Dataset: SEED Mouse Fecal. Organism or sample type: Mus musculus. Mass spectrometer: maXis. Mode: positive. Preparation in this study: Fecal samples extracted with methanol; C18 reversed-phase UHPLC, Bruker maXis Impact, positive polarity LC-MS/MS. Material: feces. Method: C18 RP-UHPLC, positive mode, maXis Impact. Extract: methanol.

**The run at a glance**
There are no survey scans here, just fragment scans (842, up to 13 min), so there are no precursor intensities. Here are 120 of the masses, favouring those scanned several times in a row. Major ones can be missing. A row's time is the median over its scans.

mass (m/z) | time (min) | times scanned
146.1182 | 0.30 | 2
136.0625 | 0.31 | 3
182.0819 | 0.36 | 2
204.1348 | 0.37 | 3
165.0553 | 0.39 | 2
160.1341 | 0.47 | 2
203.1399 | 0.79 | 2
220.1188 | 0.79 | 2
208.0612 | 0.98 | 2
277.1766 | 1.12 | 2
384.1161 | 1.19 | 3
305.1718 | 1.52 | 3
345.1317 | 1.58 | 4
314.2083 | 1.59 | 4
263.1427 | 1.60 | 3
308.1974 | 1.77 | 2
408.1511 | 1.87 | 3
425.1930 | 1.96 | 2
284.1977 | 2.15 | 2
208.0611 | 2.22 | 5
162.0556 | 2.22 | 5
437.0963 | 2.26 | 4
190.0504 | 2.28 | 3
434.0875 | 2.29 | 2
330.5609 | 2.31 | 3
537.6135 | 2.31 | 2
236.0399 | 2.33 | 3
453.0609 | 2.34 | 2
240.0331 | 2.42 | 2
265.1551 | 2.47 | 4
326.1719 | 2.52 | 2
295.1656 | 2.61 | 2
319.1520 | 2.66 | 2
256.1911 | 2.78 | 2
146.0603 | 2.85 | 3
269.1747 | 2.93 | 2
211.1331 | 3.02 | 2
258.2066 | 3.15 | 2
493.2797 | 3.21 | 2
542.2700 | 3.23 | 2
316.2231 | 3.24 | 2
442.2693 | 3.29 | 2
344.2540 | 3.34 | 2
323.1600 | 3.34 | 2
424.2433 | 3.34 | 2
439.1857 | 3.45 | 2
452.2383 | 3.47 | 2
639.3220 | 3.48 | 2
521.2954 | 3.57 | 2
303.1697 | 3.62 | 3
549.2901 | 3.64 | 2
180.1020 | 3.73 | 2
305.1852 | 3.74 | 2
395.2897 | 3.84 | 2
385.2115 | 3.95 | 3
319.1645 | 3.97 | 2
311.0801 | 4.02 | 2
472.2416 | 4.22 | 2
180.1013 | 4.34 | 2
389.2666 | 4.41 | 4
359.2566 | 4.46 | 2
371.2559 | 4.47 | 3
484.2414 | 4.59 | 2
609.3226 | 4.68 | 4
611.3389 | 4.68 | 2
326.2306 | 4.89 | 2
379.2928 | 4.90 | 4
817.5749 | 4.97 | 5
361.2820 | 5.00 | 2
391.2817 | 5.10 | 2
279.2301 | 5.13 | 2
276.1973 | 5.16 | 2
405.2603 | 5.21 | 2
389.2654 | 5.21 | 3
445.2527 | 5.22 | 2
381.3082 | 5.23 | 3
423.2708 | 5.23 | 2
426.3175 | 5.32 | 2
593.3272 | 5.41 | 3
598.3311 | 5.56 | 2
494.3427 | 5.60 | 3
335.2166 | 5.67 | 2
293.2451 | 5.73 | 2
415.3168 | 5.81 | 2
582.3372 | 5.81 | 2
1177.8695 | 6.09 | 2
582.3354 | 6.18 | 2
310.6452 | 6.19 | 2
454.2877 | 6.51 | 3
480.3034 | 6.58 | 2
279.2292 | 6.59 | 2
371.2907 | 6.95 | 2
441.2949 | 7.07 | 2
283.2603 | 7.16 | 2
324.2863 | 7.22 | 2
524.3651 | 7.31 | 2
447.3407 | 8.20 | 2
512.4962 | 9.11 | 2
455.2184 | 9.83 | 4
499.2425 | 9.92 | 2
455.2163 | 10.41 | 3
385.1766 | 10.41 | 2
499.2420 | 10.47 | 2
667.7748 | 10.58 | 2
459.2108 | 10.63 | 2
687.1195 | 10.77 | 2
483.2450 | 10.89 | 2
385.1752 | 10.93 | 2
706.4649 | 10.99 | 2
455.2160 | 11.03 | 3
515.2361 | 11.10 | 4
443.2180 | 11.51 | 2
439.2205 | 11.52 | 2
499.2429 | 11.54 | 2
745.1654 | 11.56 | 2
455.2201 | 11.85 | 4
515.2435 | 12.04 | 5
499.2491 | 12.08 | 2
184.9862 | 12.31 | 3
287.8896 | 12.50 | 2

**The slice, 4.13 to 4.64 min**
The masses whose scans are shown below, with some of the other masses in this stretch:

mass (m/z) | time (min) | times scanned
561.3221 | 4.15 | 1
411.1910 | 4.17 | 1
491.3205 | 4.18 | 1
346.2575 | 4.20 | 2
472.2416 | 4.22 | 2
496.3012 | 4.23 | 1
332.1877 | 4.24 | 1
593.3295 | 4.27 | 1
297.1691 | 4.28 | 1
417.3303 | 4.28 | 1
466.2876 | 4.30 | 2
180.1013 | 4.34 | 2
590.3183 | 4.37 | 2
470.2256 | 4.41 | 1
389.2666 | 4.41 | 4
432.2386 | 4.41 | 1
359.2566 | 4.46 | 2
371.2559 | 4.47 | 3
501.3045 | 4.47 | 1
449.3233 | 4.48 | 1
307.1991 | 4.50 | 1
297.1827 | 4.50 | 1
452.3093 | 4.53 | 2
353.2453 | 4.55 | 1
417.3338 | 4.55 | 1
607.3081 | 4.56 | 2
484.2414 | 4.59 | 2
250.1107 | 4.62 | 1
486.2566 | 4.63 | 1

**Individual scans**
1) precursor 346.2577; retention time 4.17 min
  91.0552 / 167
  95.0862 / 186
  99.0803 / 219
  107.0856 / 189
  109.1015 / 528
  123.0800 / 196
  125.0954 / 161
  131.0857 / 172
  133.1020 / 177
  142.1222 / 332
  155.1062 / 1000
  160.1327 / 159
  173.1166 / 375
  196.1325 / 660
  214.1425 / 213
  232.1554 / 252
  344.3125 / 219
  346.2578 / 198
Likely formula C18H35NO5 ([M+H]+, ion C18H36NO5+). (p = 0.81).
Peak assignments:
91.0552 = C7H7+
95.0862 = C7H11+
99.0803 = C6H11O+
107.0856 = C8H11+
109.1015 = C8H13+
123.0800 = C8H11O+
125.0954 = C8H13O+
131.0857 = C10H11+
133.1020 = C10H13+
142.1222 = C8H16NO+
155.1062 = C9H15O2+
160.1327 = C8H18NO2+
173.1166 = C9H17O3+
214.1425 = C11H20NO3+
232.1554 = C11H22NO4+
346.2578 = C18H36NO5+ precursor

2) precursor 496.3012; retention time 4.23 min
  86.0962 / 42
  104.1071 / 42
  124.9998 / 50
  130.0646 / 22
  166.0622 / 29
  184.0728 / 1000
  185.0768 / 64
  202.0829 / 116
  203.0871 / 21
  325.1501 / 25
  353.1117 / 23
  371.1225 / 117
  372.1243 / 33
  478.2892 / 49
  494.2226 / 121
Tentatively the lipid PC 15:0 (C23H46NO8P, [M+H]+). (p = 0.92).
Peak assignments:
86.0962 = C5H12N+
104.1071 = C5H14NO+
124.9998 = C2H6O4P+
184.0728 = C5H15NO4P+
202.0829 = C5H17NO5P+
478.2892 = C23H45NO7P+

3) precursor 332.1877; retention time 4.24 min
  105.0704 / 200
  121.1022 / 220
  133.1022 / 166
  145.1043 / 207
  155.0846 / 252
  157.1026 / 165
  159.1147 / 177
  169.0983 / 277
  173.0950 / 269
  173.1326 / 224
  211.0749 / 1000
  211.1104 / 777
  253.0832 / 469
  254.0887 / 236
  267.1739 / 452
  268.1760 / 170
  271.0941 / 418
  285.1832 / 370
Probably not a sample metabolite as such: calcium adduct ion, CaC18H30NO2+. (p = 0.51)

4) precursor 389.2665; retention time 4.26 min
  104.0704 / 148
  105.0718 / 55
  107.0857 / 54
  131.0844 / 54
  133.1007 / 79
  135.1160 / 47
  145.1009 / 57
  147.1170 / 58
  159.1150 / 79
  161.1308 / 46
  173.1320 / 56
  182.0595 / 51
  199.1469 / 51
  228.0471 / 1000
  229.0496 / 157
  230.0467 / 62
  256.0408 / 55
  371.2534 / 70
Composition C24H37O4+; not identified further. This scan alone may not settle the call. Some main peaks are unassigned, so the spectrum may be mixed.

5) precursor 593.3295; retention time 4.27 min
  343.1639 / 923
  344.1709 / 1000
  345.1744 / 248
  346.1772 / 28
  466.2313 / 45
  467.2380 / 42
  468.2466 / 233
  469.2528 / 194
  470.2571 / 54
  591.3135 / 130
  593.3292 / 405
Likely formula C33H44N4O6 ([M+H]+, ion C33H45N4O6+). (p = 0.88). Class: Tetrapyrroles and derivatives.
Peak assignments:
467.2380 = C28H35O6+
469.2528 = C28H37O6+
593.3292 = C33H45N4O6+ precursor
Chance of each structure for C33H44N4O6 [M+H]+:
CCC1=C(C)C(=O)NC1CC1=NC(=Cc2[nH]c(CC3NC(=O)C(CC)C3C)c(C)c2CCC(=O)O)C(CCC(=O)O)=C1C (in silico): 0.12
CCC=C(C)C(Cc1[nH]c(C=C2N=C(CC3NC(=O)C(C)=C3CC)C(C)=C2CCC(=O)O)c(CCC(=O)O)c1C)NC=O: 0.04
something else: 0.84

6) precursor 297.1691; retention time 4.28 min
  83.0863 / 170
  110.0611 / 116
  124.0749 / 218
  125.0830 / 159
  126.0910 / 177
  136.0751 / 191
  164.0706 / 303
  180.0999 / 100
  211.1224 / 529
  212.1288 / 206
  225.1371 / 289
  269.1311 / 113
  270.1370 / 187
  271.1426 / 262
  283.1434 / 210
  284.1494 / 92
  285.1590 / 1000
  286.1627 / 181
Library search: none. No formula scored well. Fragments with one fitting formula: 83.0863 C6H11+.

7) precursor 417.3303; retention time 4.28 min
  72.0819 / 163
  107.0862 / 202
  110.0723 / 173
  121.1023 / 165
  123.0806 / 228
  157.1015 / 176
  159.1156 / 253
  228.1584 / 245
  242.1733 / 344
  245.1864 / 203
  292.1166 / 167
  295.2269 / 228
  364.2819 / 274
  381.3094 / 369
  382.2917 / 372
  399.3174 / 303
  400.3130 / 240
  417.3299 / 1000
Formula C22H44N2O5 ([M+H]+), rings plus double bonds: 2. No structure assigned.
Peak assignments:
72.0819 = C4H10N+
107.0862 = C8H11+
121.1023 = C9H13+
123.0806 = C8H11O+
157.1015 = C12H13+
159.1156 = C12H15+
228.1584 = C12H22NO3+
242.1733 = C13H24NO3+
245.1864 = C12H25N2O3+
364.2819 = C22H38NO3+
381.3094 = C22H41N2O3+
382.2917 = C22H40NO4+
399.3174 = C22H43N2O4+
417.3299 = C22H45N2O5+ precursor

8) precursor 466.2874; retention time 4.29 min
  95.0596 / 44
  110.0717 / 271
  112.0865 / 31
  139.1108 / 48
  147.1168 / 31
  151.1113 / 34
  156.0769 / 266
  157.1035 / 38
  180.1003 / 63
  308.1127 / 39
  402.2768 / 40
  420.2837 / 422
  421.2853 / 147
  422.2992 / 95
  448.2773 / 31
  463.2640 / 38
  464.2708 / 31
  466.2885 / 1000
Best ion formula, uncertain: C24H40N3O6+. (p = 0.69).
Peak assignments:
95.0596 = C5H7N2+
110.0717 = C5H8N3+
112.0865 = C5H10N3+
139.1108 = C9H15O+
147.1168 = C11H15+
151.1113 = C10H15O+
156.0769 = C6H10N3O2+
180.1003 = C10H14NO2+
308.1127 = C15H18NO6+
402.2768 = C23H36N3O3+
420.2837 = C23H38N3O4+
422.2992 = C23H40N3O4+
448.2773 = C24H38N3O5+
466.2885 = C24H40N3O6+ precursor

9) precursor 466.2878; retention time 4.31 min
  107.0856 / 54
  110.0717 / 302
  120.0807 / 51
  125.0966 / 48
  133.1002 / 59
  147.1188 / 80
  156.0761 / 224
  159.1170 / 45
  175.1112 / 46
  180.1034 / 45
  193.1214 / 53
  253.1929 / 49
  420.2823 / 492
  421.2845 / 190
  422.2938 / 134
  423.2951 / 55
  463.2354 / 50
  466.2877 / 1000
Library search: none. Tentative formulas, best first: C24H40N3O6+, score 0.75. If right, neutral C24H39N3O6, [M+H]+. If C24H40N3O6+: assigned product ions: 420.2823 C23H38N3O4+, 193.1214 C12H17O2+, 180.1034 C10H14NO2+, 175.1112 C12H15O+, 159.1170 C12H15+, 156.0761 C6H10N3O2+, 133.1002 C10H13+, 125.0966 C8H13O+, 120.0807 C8H10N+, 110.0717 C5H8N3+, 107.0856 C8H11+. Neutral losses: CH2O2 to 420.2823.

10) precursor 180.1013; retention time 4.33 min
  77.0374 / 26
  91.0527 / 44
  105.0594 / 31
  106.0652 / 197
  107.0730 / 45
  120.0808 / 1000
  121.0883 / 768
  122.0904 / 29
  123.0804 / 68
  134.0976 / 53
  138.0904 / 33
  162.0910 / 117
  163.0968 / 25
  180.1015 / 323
Best ion formula, uncertain: C10H14NO2+. This scan alone may not settle the call. (p = 0.80).
Peak assignments:
91.0527 = C7H7+
106.0652 = C7H8N+
120.0808 = C8H10N+
123.0804 = C8H11O+
134.0976 = C9H12N+
162.0910 = C10H12NO+
180.1015 = C10H14NO2+ precursor

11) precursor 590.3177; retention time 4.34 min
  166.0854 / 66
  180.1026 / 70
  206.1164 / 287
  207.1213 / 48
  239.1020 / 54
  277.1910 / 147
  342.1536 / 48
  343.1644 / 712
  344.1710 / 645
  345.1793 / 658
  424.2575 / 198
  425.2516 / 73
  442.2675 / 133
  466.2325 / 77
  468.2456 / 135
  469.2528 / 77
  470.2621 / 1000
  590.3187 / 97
Likely formula C34H43N3O6 ([M+H]+, ion C34H44N3O6+). This scan alone may not settle the call. (p = 0.83).
Peak assignments:
166.0854 = C9H12NO2+
180.1026 = C10H14NO2+
206.1164 = C12H16NO2+
239.1020 = C11H15N2O4+
345.1793 = C19H25N2O4+
468.2456 = C26H34N3O5+
469.2528 = C28H37O6+
590.3187 = C34H44N3O6+ precursor
Chance of each structure for C34H43N3O6 [M+H]+:
O=C(CCc1ccc(O)cc1)NCCCCN(CCCNC(=O)CCc1ccc(O)cc1)C(=O)CCc1ccc(O)cc1 (in silico): 0.16
something else: 0.84

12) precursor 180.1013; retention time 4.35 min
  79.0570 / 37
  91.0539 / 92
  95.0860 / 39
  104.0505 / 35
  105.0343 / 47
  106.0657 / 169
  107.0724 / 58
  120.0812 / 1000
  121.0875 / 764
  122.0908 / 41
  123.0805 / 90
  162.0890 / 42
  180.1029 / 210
Best ion formula, uncertain: C10H14NO2+. (p = 0.90). Class: Pyridines and derivatives. This scan alone may not settle the call.
Peak assignments:
91.0539 = C7H7+
105.0343 = C7H5O+
106.0657 = C7H8N+
120.0812 = C8H10N+
123.0805 = C8H11O+
162.0890 = C10H12NO+
180.1029 = C10H14NO2+ precursor

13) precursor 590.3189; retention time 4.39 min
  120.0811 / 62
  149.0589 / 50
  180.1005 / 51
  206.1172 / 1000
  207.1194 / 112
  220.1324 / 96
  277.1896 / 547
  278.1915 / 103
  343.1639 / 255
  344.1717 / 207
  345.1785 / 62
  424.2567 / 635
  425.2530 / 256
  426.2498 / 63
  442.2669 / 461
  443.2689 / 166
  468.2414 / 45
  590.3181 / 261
Best ion formula, uncertain: C34H44N3O6+. (p = 0.57).
Peak assignments:
120.0811 = C8H10N+
149.0589 = C9H9O2+
180.1005 = C10H14NO2+
206.1172 = C12H16NO2+
220.1324 = C13H18NO2+
277.1896 = C16H25N2O2+
343.1639 = C19H23N2O4+
345.1785 = C19H25N2O4+
424.2567 = C25H34N3O3+
442.2669 = C25H36N3O4+
468.2414 = C27H34NO6+
590.3181 = C34H44N3O6+ precursor
Chance of each structure for C34H43N3O6 [M+H]+:
O=C(CCc1ccc(O)cc1)NCCCCN(CCCNC(=O)CCc1ccc(O)cc1)C(=O)CCc1ccc(O)cc1 (in silico): 0.14
something else: 0.86

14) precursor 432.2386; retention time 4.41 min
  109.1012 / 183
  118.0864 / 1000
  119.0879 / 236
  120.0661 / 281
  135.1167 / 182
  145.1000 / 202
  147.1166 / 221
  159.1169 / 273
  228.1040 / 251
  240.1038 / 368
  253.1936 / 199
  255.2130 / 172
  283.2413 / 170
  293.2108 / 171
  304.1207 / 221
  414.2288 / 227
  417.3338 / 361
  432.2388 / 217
Best ion formula, uncertain: C21H38NO6S+. This scan alone may not settle the call. (p = 0.66).
Peak assignments:
109.1012 = C8H13+
118.0864 = C5H12NO2+
120.0661 = C4H10NO3+
135.1167 = C10H15+
145.1000 = C11H13+
147.1166 = C11H15+
159.1169 = C12H15+
228.1040 = C11H18NO2S+
240.1038 = C12H18NO2S+
253.1936 = C19H25+
283.2413 = C18H35S+
304.1207 = C13H22NO5S+
414.2288 = C21H36NO5S+
432.2388 = C21H38NO6S+ precursor

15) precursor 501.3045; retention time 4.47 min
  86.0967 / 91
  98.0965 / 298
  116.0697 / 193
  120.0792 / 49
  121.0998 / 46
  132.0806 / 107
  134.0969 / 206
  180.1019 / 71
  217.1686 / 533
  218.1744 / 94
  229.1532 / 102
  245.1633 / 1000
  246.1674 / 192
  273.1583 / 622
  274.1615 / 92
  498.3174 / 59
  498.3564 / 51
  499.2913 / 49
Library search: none. No formula scored well. Fragments with one fitting formula: 116.0697 C5H10NO2+, 98.0965 C6H12N+, 86.0967 C5H12N+.

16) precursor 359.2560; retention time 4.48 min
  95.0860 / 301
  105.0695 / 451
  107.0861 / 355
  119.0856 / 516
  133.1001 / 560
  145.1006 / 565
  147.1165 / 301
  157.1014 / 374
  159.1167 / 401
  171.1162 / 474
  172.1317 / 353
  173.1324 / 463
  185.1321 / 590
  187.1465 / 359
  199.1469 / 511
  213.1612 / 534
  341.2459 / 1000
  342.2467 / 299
Composition C23H35O3+; not identified further. (p = 0.99). Class: Steroids and steroid derivatives.
Peak assignments:
95.0860 = C7H11+
105.0695 = C8H9+
107.0861 = C8H11+
119.0856 = C9H11+
133.1001 = C10H13+
145.1006 = C11H13+
147.1165 = C11H15+
157.1014 = C12H13+
159.1167 = C12H15+
171.1162 = C13H15+
173.1324 = C13H17+
185.1321 = C14H17+
187.1465 = C14H19+
199.1469 = C15H19+
213.1612 = C16H21+
341.2459 = C23H33O2+
Chance of each structure for C23H38O5 [M+H-2H2O]+:
Noravicholic acid, CC(CC(=O)O)C1C(O)CC2C3C(O)CC4CC(O)CCC4(C)C3CCC21C: 0.08
Norhyocholic acid, CC(CC(=O)O)C1CCC2C3C(O)C(O)C4CC(O)CCC4(C)C3CCC12C: 0.03
Norcholic acid, CC(CC(=O)O)C1CCC2C3C(O)CC4CC(O)CCC4(C)C3CC(O)C12C: 0.03
something else: 0.86

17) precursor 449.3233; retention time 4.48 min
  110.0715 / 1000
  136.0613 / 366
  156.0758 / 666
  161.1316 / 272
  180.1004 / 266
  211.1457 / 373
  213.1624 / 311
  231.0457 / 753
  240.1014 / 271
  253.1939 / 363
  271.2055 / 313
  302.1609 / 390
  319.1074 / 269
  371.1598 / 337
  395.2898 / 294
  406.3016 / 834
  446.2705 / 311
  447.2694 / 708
Best ion formula, uncertain: C27H45O5+. This scan alone may not settle the call.

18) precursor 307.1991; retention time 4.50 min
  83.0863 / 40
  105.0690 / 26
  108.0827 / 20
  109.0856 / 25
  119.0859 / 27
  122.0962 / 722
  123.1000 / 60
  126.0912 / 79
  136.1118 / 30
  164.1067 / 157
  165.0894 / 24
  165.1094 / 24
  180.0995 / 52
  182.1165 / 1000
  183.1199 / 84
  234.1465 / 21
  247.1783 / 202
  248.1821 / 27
Best ion formula, uncertain: C17H27N2O3+. (p = 0.51).
Peak assignments:
122.0962 = C8H12N+
126.0912 = C7H12NO+
164.1067 = C10H14NO+
180.0995 = C10H14NO2+
182.1165 = C10H16NO2+
247.1783 = C15H23N2O+

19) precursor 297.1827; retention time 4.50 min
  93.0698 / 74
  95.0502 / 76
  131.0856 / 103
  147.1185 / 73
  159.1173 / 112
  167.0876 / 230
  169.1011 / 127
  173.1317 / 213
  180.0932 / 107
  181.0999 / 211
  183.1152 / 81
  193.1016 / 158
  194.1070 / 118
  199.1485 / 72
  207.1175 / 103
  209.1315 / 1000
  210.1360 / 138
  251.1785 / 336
Composition C20H25O2+; not identified further. (p = 1.00).
Peak assignments:
93.0698 = C7H9+
95.0502 = C6H7O+
131.0856 = C10H11+
159.1173 = C12H15+
169.1011 = C13H13+
173.1317 = C13H17+
181.0999 = C14H13+
183.1152 = C14H15+
193.1016 = C15H13+
199.1485 = C15H19+
207.1175 = C16H15+
209.1315 = C16H17+
251.1785 = C19H23+

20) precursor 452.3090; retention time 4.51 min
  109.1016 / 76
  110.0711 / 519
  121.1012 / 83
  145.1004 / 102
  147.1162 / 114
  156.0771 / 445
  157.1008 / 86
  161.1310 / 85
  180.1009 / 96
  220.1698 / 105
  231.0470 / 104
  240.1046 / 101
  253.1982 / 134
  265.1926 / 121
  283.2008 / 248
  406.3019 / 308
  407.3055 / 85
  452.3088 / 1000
Best ion formula, uncertain: C24H42N3O5+. (p = 0.54).
Peak assignments:
109.1016 = C8H13+
110.0711 = C5H8N3+
121.1012 = C9H13+
145.1004 = C11H13+
147.1162 = C11H15+
156.0771 = C6H10N3O2+
157.1008 = C12H13+
161.1310 = C12H17+
180.1009 = C10H14NO2+
220.1698 = C14H22NO+
265.1926 = C15H25N2O2+
283.2008 = C15H27N2O3+
406.3019 = C23H40N3O3+
452.3088 = C24H42N3O5+ precursor
Chance of each structure for C24H41N3O5 [M+H]+:
O=C(O)CCCCCCCCCCCCCCCCC(=O)NC(Cc1cnc[nH]1)C(=O)O (in silico): 0.12
something else: 0.88

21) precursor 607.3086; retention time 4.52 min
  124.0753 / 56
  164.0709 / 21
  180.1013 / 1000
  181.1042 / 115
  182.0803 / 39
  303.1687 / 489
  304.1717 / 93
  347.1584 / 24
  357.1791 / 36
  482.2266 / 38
Likely formula C33H42N4O7 ([M+H]+, ion C33H43N4O7+). (p = 0.89). Class: Tetrapyrroles and derivatives.
Peak assignments:
124.0753 = C7H10NO+
180.1013 = C10H14NO2+

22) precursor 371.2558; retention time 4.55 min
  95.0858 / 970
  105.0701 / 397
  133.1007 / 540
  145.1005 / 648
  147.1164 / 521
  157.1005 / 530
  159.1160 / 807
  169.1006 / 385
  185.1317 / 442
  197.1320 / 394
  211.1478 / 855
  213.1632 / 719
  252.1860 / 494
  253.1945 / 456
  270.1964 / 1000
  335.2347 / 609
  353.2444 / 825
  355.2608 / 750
Composition C24H35O3+; not identified further. (p = 0.97). Class: Steroids and steroid derivatives. This scan alone may not settle the call.
Peak assignments:
95.0858 = C7H11+
105.0701 = C8H9+
133.1007 = C10H13+
145.1005 = C11H13+
147.1164 = C11H15+
157.1005 = C12H13+
159.1160 = C12H15+
169.1006 = C13H13+
185.1317 = C14H17+
197.1320 = C15H17+
211.1478 = C16H19+
213.1632 = C16H21+
253.1945 = C19H25+
335.2347 = C24H31O+
353.2444 = C24H33O2+

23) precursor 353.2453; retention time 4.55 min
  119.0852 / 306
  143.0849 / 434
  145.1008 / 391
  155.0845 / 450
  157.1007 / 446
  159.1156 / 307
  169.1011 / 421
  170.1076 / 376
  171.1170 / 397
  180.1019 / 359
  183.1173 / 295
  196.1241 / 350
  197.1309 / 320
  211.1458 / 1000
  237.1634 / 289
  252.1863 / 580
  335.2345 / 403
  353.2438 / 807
Best ion formula, uncertain: C24H33O2+. (p = 0.54).
Peak assignments:
119.0852 = C9H11+
143.0849 = C11H11+
145.1008 = C11H13+
155.0845 = C12H11+
157.1007 = C12H13+
159.1156 = C12H15+
169.1011 = C13H13+
171.1170 = C13H15+
183.1173 = C14H15+
197.1309 = C15H17+
211.1458 = C16H19+
237.1634 = C18H21+
335.2345 = C24H31O+
353.2438 = C24H33O2+ precursor

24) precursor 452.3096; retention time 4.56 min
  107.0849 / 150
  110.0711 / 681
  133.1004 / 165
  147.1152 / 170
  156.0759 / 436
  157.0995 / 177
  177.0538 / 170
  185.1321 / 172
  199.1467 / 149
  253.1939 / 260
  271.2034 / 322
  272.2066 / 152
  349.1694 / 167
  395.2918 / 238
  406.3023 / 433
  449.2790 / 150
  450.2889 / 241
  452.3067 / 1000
Likely formula C24H41N3O5 ([M+H]+, ion C24H42N3O5+). This scan alone may not settle the call. (p = 0.75).
Peak assignments:
107.0849 = C8H11+
110.0711 = C5H8N3+
133.1004 = C10H13+
147.1152 = C11H15+
156.0759 = C6H10N3O2+
157.0995 = C12H13+
177.0538 = C10H9O3+
185.1321 = C14H17+
199.1467 = C15H19+
395.2918 = C22H39N2O4+
406.3023 = C23H40N3O3+
452.3067 = C24H42N3O5+ precursor
Chance of each structure for C24H41N3O5 [M+H]+:
O=C(O)CCCCCCCCCCCCCCCCC(=O)NC(Cc1cnc[nH]1)C(=O)O (in silico): 0.12
something else: 0.88

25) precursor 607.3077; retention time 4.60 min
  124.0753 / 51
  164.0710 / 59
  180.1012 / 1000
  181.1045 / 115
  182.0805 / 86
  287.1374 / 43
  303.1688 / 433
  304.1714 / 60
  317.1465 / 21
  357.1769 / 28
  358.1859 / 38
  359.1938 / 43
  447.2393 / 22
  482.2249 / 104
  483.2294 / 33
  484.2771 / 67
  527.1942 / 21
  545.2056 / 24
Likely formula C33H42N4O7 ([M+H]+, ion C33H43N4O7+). (p = 0.88). Class: Tetrapyrroles and derivatives.
Peak assignments:
124.0753 = C7H10NO+
164.0710 = C9H10NO2+
180.1012 = C10H14NO2+
182.0805 = C9H12NO3+
482.2249 = C26H32N3O6+
484.2771 = C27H38N3O5+

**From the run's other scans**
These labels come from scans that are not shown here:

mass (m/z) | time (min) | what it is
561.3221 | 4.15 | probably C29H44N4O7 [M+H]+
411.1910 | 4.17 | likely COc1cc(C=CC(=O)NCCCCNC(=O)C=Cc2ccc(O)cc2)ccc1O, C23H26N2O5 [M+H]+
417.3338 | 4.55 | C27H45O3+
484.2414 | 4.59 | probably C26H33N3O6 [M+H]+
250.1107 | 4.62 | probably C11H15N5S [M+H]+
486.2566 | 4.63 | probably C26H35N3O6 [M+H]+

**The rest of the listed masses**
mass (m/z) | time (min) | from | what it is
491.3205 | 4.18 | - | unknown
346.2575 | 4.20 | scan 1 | probably C18H35NO5 [M+H]+
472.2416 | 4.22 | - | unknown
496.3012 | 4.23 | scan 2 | tentatively PC 15:0, C23H46NO8P [M+H]+
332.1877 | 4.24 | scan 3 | probably a calcium adduct ion
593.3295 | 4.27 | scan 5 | probably C33H44N4O6 [M+H]+
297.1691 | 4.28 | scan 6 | unknown
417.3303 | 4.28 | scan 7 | probably C22H44N2O5 [M+H]+
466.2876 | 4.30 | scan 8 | tentatively C24H40N3O6+
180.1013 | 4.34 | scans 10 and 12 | tentatively C10H14NO2+
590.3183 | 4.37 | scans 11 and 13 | probably C34H43N3O6 [M+H]+
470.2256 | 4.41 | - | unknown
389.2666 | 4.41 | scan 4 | probably C24H37O4+ (the spectrum may be mixed)
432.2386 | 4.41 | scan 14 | tentatively C21H38NO6S+
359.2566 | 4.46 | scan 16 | C23H35O3+
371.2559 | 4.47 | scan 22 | probably C24H35O3+
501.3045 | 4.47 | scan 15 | unknown
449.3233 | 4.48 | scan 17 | tentatively C27H45O5+
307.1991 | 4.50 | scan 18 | tentatively C17H27N2O3+
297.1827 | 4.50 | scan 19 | C20H25O2+
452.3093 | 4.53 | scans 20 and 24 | probably C24H41N3O5 [M+H]+
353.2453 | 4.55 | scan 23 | tentatively C24H33O2+
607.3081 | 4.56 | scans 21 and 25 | probably C33H42N4O7 [M+H]+